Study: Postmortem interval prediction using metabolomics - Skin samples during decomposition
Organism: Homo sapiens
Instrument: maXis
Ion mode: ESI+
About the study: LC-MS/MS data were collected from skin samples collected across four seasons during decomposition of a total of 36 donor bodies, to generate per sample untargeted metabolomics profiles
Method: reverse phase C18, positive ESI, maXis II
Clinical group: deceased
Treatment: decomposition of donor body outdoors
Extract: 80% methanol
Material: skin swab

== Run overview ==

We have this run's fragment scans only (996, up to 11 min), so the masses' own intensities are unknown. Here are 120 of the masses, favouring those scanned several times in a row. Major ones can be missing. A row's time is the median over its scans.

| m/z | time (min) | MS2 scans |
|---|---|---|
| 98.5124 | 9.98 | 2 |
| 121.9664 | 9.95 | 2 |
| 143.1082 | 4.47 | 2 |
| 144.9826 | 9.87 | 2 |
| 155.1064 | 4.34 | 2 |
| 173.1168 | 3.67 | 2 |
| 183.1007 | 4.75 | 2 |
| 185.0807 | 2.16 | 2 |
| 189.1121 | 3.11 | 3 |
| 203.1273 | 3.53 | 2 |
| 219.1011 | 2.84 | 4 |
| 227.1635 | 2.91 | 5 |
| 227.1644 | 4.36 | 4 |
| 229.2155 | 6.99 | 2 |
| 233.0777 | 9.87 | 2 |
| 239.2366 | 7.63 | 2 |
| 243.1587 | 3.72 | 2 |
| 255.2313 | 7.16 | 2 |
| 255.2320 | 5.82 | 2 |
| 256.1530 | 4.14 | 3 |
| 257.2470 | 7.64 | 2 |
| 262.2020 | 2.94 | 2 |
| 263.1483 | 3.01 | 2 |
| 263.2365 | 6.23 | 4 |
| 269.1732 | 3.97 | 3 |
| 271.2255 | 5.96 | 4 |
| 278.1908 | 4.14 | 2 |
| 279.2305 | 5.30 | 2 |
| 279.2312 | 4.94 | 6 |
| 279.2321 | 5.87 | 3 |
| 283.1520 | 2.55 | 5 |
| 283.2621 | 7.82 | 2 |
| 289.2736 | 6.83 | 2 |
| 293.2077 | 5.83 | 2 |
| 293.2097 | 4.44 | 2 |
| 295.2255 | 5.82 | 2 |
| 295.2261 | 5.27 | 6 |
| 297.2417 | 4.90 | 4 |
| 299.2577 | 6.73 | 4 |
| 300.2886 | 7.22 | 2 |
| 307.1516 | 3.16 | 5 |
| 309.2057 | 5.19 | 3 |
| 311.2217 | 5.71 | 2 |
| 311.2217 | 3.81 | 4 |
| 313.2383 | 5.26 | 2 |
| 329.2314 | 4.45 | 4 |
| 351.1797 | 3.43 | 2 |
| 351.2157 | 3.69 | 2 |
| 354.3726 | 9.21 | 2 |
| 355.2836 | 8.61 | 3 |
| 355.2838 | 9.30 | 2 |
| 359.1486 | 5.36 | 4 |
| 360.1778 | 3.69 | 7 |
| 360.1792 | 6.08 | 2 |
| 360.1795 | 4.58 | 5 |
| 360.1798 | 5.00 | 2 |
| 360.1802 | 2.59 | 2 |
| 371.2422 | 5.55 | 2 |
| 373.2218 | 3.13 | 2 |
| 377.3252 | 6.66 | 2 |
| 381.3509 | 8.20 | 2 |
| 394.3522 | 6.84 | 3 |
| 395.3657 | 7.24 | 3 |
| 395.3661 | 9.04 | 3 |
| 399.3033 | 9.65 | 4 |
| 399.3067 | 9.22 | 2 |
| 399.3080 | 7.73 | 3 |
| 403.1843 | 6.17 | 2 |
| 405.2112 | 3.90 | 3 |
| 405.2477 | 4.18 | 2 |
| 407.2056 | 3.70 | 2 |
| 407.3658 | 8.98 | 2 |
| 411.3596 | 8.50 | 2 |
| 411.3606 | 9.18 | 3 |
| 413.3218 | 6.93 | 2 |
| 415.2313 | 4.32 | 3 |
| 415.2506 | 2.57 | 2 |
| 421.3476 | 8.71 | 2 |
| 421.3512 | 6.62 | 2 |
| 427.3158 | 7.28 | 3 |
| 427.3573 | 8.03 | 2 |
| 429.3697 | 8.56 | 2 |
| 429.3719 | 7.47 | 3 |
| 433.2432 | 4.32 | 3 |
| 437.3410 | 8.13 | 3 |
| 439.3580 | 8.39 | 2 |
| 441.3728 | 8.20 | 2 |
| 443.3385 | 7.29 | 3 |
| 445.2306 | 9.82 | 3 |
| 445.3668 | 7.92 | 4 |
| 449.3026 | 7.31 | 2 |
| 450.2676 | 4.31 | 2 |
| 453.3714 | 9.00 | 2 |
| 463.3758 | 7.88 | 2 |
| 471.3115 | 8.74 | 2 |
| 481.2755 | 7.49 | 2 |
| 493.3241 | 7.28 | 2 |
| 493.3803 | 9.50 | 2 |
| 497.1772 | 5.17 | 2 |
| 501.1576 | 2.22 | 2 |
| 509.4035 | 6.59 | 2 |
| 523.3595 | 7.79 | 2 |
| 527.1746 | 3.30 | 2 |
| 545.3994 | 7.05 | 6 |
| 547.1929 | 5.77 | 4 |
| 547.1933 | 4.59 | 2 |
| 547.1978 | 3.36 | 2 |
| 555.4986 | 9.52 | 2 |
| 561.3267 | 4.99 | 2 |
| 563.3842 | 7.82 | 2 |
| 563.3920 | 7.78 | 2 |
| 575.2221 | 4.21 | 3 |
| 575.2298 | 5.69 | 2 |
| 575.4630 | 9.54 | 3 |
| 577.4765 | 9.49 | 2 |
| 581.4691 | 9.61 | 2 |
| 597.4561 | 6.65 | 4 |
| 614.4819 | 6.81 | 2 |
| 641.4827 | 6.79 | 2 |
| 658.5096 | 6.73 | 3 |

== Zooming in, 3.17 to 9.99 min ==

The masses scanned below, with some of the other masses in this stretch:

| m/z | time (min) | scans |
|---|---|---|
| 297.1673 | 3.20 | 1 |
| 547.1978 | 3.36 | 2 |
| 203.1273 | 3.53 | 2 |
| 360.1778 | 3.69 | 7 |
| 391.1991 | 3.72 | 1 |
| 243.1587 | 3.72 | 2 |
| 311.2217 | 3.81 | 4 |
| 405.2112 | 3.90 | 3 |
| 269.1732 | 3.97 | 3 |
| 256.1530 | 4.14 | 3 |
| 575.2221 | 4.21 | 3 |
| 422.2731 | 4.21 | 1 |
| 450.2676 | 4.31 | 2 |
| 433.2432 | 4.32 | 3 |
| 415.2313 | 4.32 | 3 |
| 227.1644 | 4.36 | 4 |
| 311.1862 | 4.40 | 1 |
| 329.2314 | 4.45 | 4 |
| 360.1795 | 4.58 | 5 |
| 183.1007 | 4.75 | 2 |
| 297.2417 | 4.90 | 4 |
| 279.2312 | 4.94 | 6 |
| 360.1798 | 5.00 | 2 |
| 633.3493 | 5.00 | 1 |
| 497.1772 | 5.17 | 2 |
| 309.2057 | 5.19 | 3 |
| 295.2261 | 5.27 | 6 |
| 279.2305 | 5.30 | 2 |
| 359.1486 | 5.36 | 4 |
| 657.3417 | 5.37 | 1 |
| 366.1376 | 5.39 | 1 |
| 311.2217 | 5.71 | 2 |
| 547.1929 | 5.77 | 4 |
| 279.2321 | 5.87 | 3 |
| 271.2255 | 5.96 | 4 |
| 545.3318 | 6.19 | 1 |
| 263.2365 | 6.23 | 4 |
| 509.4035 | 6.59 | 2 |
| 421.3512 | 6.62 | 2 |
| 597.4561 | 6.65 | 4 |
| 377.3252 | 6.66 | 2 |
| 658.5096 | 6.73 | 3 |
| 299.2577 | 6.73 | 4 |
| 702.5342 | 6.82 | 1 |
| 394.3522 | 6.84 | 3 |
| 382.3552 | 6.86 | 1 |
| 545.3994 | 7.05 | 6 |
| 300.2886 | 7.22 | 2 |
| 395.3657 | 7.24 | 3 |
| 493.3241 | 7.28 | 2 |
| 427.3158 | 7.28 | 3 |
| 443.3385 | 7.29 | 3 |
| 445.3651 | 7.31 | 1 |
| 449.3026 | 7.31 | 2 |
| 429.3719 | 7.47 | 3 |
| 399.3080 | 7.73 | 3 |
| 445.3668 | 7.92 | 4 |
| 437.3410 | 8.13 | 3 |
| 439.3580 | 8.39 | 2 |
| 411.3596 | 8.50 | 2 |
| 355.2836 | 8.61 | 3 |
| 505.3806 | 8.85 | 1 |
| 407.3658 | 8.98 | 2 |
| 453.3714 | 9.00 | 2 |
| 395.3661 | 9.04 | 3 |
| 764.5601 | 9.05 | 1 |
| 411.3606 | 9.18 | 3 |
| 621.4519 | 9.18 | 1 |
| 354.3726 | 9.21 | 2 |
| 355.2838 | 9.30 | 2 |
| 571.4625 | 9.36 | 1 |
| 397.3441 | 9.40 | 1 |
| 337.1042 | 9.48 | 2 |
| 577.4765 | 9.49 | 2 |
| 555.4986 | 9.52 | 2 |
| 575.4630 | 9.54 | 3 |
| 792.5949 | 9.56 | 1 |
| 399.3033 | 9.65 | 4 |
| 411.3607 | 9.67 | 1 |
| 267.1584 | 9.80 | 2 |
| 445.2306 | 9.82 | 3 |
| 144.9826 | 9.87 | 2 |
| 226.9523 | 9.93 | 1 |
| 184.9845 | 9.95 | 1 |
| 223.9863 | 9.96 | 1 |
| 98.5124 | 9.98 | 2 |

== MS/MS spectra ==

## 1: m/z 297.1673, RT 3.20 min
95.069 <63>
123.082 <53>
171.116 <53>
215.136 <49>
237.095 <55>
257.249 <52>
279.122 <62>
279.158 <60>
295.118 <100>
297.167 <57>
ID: Losses from the precursor: H2O to 279.158. By mass alone: 123.082 C8H11O+.

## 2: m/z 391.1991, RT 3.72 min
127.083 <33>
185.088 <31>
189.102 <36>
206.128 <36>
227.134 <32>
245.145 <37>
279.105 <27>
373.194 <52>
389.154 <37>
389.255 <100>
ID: Best ion formula, uncertain: C19H27N4O5+. The call may need more than this one scan. Estimated probability 0.57.
Peak assignments: m/z 189.102 C11H13N2O+; m/z 206.128 C11H16N3O+; m/z 227.134 C6H19N4O5+
Chance of each structure for C19H26N4O5 [M+H]+: NCCCCC(NC(=O)CC1NC(=O)C(Cc2ccccc2)NC1=O)C(=O)O (in silico) (0.10); other (0.90)

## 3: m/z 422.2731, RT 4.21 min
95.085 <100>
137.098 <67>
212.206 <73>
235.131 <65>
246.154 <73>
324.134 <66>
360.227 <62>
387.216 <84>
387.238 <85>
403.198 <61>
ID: Composition C20H40NO8+; not identified further. This ion alone may not settle the call. Much of the strong signal is not assigned to this ion.

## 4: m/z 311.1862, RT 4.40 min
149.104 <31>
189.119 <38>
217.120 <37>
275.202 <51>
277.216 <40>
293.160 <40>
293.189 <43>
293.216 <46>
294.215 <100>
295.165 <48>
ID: Best ion formula, uncertain: C17H27O5+. The call may need more than this one scan. Much of the strong signal is not assigned to this ion.

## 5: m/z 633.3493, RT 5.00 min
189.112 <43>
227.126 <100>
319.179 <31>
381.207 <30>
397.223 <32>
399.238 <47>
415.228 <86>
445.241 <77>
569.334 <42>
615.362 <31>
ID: Losses from the precursor: CH2O2 + H2O to 569.334.

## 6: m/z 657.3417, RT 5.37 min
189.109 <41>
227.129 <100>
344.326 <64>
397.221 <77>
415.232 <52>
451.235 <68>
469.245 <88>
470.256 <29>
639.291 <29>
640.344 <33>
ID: No annotation.

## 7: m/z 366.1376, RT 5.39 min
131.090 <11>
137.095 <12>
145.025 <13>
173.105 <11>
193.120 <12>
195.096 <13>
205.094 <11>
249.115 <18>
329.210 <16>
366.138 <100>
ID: Unassigned.

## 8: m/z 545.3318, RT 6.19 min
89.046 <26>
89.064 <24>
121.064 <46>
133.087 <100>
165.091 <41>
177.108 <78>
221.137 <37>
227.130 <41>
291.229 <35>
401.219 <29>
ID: No confident match or formula.

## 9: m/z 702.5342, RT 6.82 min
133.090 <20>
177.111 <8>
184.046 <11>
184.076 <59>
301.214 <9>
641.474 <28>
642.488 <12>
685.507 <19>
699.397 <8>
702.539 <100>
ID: Formula candidates: C39H77NO7P+, score 0.14. Losses from the precursor: NH3 to 685.507.

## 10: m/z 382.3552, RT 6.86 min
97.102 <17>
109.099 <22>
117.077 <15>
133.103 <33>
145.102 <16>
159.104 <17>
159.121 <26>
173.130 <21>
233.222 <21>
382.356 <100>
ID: By mass alone: 145.102 C11H13+, 97.102 C7H13+.

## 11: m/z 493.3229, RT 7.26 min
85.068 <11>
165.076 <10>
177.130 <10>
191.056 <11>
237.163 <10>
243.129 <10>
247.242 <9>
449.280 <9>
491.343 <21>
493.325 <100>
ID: Best ion formula, uncertain: C30H46NaO4+. This ion alone may not settle the call.

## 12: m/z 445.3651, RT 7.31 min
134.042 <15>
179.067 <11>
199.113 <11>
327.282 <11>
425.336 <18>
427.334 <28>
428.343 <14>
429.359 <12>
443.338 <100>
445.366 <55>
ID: Losses from the precursor: NH3 to 428.343.

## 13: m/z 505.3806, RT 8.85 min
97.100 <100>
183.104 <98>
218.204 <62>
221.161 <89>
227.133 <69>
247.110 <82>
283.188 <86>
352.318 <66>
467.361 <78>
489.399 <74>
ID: By mass alone: 97.100 C7H13+.

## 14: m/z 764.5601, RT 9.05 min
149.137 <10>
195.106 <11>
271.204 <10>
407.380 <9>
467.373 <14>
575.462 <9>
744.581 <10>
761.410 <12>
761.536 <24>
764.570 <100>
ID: Best ion formula, uncertain: C42H79NNaO9+. This ion alone may not settle the call. Estimated probability 0.76.

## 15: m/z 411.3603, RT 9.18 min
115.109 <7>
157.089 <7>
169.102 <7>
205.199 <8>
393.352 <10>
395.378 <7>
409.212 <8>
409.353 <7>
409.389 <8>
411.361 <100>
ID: Best ion formula, uncertain: C29H47O+. This scan alone may not settle the call.

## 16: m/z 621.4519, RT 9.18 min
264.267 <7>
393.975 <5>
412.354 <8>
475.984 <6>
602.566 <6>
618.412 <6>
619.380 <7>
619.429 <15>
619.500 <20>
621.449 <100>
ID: Best ion formula, uncertain: C38H62NaO5+. This ion alone may not settle the call.

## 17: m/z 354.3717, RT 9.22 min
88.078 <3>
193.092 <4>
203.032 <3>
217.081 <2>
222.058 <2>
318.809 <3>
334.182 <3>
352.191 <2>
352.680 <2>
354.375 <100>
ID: Best ion formula, uncertain: C23H48NO+. This scan alone may not settle the call.

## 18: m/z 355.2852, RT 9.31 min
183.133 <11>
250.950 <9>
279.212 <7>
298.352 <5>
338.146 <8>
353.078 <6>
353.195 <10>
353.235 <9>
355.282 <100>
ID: Best ion formula, uncertain: C21H39O4+. This scan alone may not settle the call.

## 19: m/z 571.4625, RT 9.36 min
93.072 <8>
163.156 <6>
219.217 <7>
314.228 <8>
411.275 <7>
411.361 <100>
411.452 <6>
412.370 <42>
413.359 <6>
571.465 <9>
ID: By mass alone: 163.156 C6H19N4O+, 93.072 C7H9+.

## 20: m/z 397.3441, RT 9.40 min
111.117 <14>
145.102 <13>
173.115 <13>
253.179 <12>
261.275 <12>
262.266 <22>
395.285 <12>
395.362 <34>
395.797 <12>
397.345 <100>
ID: Best ion formula, uncertain: C28H45O+. This scan alone may not settle the call.

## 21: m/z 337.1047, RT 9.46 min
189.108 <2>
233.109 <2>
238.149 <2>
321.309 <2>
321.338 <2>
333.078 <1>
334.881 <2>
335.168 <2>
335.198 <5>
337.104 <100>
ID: Best ion formula, uncertain: C18H18NaO5+. This ion alone may not settle the call.

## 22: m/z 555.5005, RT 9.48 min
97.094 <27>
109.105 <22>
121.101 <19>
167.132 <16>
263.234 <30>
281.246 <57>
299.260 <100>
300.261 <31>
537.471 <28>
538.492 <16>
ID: Composition C34H67O5+; not identified further. This scan alone may not settle the call. Much of the strong signal is not assigned to this ion.

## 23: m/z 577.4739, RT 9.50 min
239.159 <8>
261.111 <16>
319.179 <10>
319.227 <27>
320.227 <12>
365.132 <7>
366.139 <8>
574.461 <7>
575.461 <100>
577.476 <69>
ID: Best ion formula, uncertain: C34H66NaO5+. This ion alone may not settle the call.

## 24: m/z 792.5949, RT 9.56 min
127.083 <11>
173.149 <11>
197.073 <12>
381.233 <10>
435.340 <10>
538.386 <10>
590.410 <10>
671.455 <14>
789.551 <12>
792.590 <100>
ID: Best ion formula, uncertain: C44H83NNaO9+. This ion alone may not settle the call. Estimated probability 0.74.
Peak assignments: m/z 435.340 C25H48NaO4+; m/z 792.590 C44H83NNaO9+ (precursor)

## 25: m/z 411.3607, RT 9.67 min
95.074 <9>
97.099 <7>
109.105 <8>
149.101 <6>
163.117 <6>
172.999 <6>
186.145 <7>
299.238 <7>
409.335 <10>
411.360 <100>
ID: Best ion formula, uncertain: C29H47O+. This scan alone may not settle the call.

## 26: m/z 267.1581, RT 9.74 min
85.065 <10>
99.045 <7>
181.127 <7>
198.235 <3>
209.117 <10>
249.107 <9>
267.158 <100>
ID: Best ion formula, uncertain: C15H23O4+. Estimated probability 0.65.
Peak assignments: m/z 85.065 C5H9O+; m/z 99.045 C5H7O2+; m/z 209.117 C12H17O3+; m/z 267.158 C15H23O4+ (precursor)
Chance of each structure for C15H22O4 [M+H]+: COc1ccc(C(=O)CC(C)C)cc1OCCCO (0.10); other (0.90)

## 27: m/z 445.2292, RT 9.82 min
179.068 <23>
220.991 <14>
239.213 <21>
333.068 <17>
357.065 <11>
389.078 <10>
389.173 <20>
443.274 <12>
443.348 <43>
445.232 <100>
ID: Best ion formula, uncertain: C20H39NaO7P+. This scan alone may not settle the call.

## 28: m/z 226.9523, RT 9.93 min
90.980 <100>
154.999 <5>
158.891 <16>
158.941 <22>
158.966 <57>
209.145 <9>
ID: Likely salt cluster ion. This scan alone may not settle the call. Estimated probability 0.95.

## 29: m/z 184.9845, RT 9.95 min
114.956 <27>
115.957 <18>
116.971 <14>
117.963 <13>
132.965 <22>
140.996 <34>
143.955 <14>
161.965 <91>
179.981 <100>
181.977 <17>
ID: Likely inorganic or metal-containing ion. Estimated probability 0.80.

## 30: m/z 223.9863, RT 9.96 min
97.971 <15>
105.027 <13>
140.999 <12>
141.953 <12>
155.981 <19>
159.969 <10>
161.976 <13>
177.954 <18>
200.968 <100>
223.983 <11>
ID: Likely inorganic or metal-containing ion. This scan alone may not settle the call. Estimated probability 0.71.

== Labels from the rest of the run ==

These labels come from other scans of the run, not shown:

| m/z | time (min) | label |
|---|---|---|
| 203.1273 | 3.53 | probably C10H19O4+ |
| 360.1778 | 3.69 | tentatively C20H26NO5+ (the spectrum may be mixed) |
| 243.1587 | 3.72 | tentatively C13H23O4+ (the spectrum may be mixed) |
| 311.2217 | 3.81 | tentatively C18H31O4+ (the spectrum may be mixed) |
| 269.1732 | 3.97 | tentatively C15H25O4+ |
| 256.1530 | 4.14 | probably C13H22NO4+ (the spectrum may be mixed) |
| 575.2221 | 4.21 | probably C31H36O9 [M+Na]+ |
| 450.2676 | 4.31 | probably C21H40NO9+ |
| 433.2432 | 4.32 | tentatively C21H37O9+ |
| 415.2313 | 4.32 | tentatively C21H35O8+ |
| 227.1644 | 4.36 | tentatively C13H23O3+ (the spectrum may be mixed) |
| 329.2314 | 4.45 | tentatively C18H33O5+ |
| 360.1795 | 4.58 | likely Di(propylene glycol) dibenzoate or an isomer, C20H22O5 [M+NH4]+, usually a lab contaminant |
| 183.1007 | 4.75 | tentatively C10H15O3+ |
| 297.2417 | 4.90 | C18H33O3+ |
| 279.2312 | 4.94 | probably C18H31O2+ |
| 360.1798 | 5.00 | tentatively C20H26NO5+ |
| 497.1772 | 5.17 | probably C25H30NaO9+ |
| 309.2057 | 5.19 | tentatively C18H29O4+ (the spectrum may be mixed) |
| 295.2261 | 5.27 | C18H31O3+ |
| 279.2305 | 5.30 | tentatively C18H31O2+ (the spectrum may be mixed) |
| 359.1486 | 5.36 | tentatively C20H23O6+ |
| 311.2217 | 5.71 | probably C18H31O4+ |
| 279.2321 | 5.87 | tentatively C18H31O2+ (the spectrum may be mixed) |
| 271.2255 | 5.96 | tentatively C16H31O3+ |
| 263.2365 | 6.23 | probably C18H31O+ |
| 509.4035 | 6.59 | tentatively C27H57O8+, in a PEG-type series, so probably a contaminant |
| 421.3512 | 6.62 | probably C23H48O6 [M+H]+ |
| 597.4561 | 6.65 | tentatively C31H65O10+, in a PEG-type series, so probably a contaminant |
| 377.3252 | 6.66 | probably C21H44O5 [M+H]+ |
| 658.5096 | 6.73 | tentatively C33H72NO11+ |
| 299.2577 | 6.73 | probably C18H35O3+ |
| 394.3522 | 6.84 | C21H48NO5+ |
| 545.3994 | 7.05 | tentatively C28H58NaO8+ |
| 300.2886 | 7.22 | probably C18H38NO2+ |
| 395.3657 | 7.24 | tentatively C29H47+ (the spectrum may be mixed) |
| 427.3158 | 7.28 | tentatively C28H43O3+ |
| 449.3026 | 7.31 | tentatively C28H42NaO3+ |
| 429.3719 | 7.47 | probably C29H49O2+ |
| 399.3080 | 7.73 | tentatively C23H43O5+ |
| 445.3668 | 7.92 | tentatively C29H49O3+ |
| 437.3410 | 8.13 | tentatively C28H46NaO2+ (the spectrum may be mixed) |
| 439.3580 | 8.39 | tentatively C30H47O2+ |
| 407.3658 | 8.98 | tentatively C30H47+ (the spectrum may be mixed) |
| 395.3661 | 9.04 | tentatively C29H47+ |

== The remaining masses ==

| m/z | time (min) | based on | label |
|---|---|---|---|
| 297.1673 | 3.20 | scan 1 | unassigned |
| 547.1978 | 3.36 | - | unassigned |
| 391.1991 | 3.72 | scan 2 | tentatively C19H27N4O5+ |
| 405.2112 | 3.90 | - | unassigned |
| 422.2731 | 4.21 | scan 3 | probably C20H40NO8+ (the spectrum may be mixed) |
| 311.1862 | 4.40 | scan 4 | tentatively C17H27O5+ (the spectrum may be mixed) |
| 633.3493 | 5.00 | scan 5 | unassigned |
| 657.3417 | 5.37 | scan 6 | unassigned |
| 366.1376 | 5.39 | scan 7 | unassigned |
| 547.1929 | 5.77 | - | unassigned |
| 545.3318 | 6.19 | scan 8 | unassigned |
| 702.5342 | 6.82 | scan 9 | unassigned |
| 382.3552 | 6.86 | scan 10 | unassigned |
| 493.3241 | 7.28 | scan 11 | tentatively C30H46NaO4+ |
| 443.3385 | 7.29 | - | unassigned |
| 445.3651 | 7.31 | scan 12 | unassigned |
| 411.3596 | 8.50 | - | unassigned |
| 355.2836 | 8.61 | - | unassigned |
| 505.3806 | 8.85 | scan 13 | unassigned |
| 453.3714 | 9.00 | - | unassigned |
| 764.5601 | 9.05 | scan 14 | tentatively C42H79NNaO9+ |
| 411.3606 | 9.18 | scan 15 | tentatively C29H47O+ |
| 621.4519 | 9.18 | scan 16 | tentatively C38H62NaO5+ |
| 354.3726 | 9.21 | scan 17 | tentatively C23H48NO+ |
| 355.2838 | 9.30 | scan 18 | tentatively C21H39O4+ |
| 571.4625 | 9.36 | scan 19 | unassigned |
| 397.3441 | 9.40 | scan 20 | tentatively C28H45O+ |
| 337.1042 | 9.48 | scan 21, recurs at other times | tentatively C18H18NaO5+ (perhaps background, or a peak's tail) |
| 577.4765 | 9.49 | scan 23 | tentatively C34H66NaO5+ |
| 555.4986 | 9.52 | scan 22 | probably C34H67O5+ (the spectrum may be mixed) |
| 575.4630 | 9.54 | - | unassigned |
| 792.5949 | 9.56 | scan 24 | tentatively C44H83NNaO9+ |
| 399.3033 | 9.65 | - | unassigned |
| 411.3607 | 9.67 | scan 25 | tentatively C29H47O+ |
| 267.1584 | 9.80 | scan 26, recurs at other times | tentatively C15H23O4+ (perhaps background, or a peak's tail) |
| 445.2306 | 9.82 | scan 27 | tentatively C20H39NaO7P+ |
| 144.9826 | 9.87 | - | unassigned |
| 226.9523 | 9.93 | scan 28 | probably a salt cluster ion |
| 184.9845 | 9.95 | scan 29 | probably an inorganic or metal-containing ion |
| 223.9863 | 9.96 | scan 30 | probably an inorganic or metal-containing ion |
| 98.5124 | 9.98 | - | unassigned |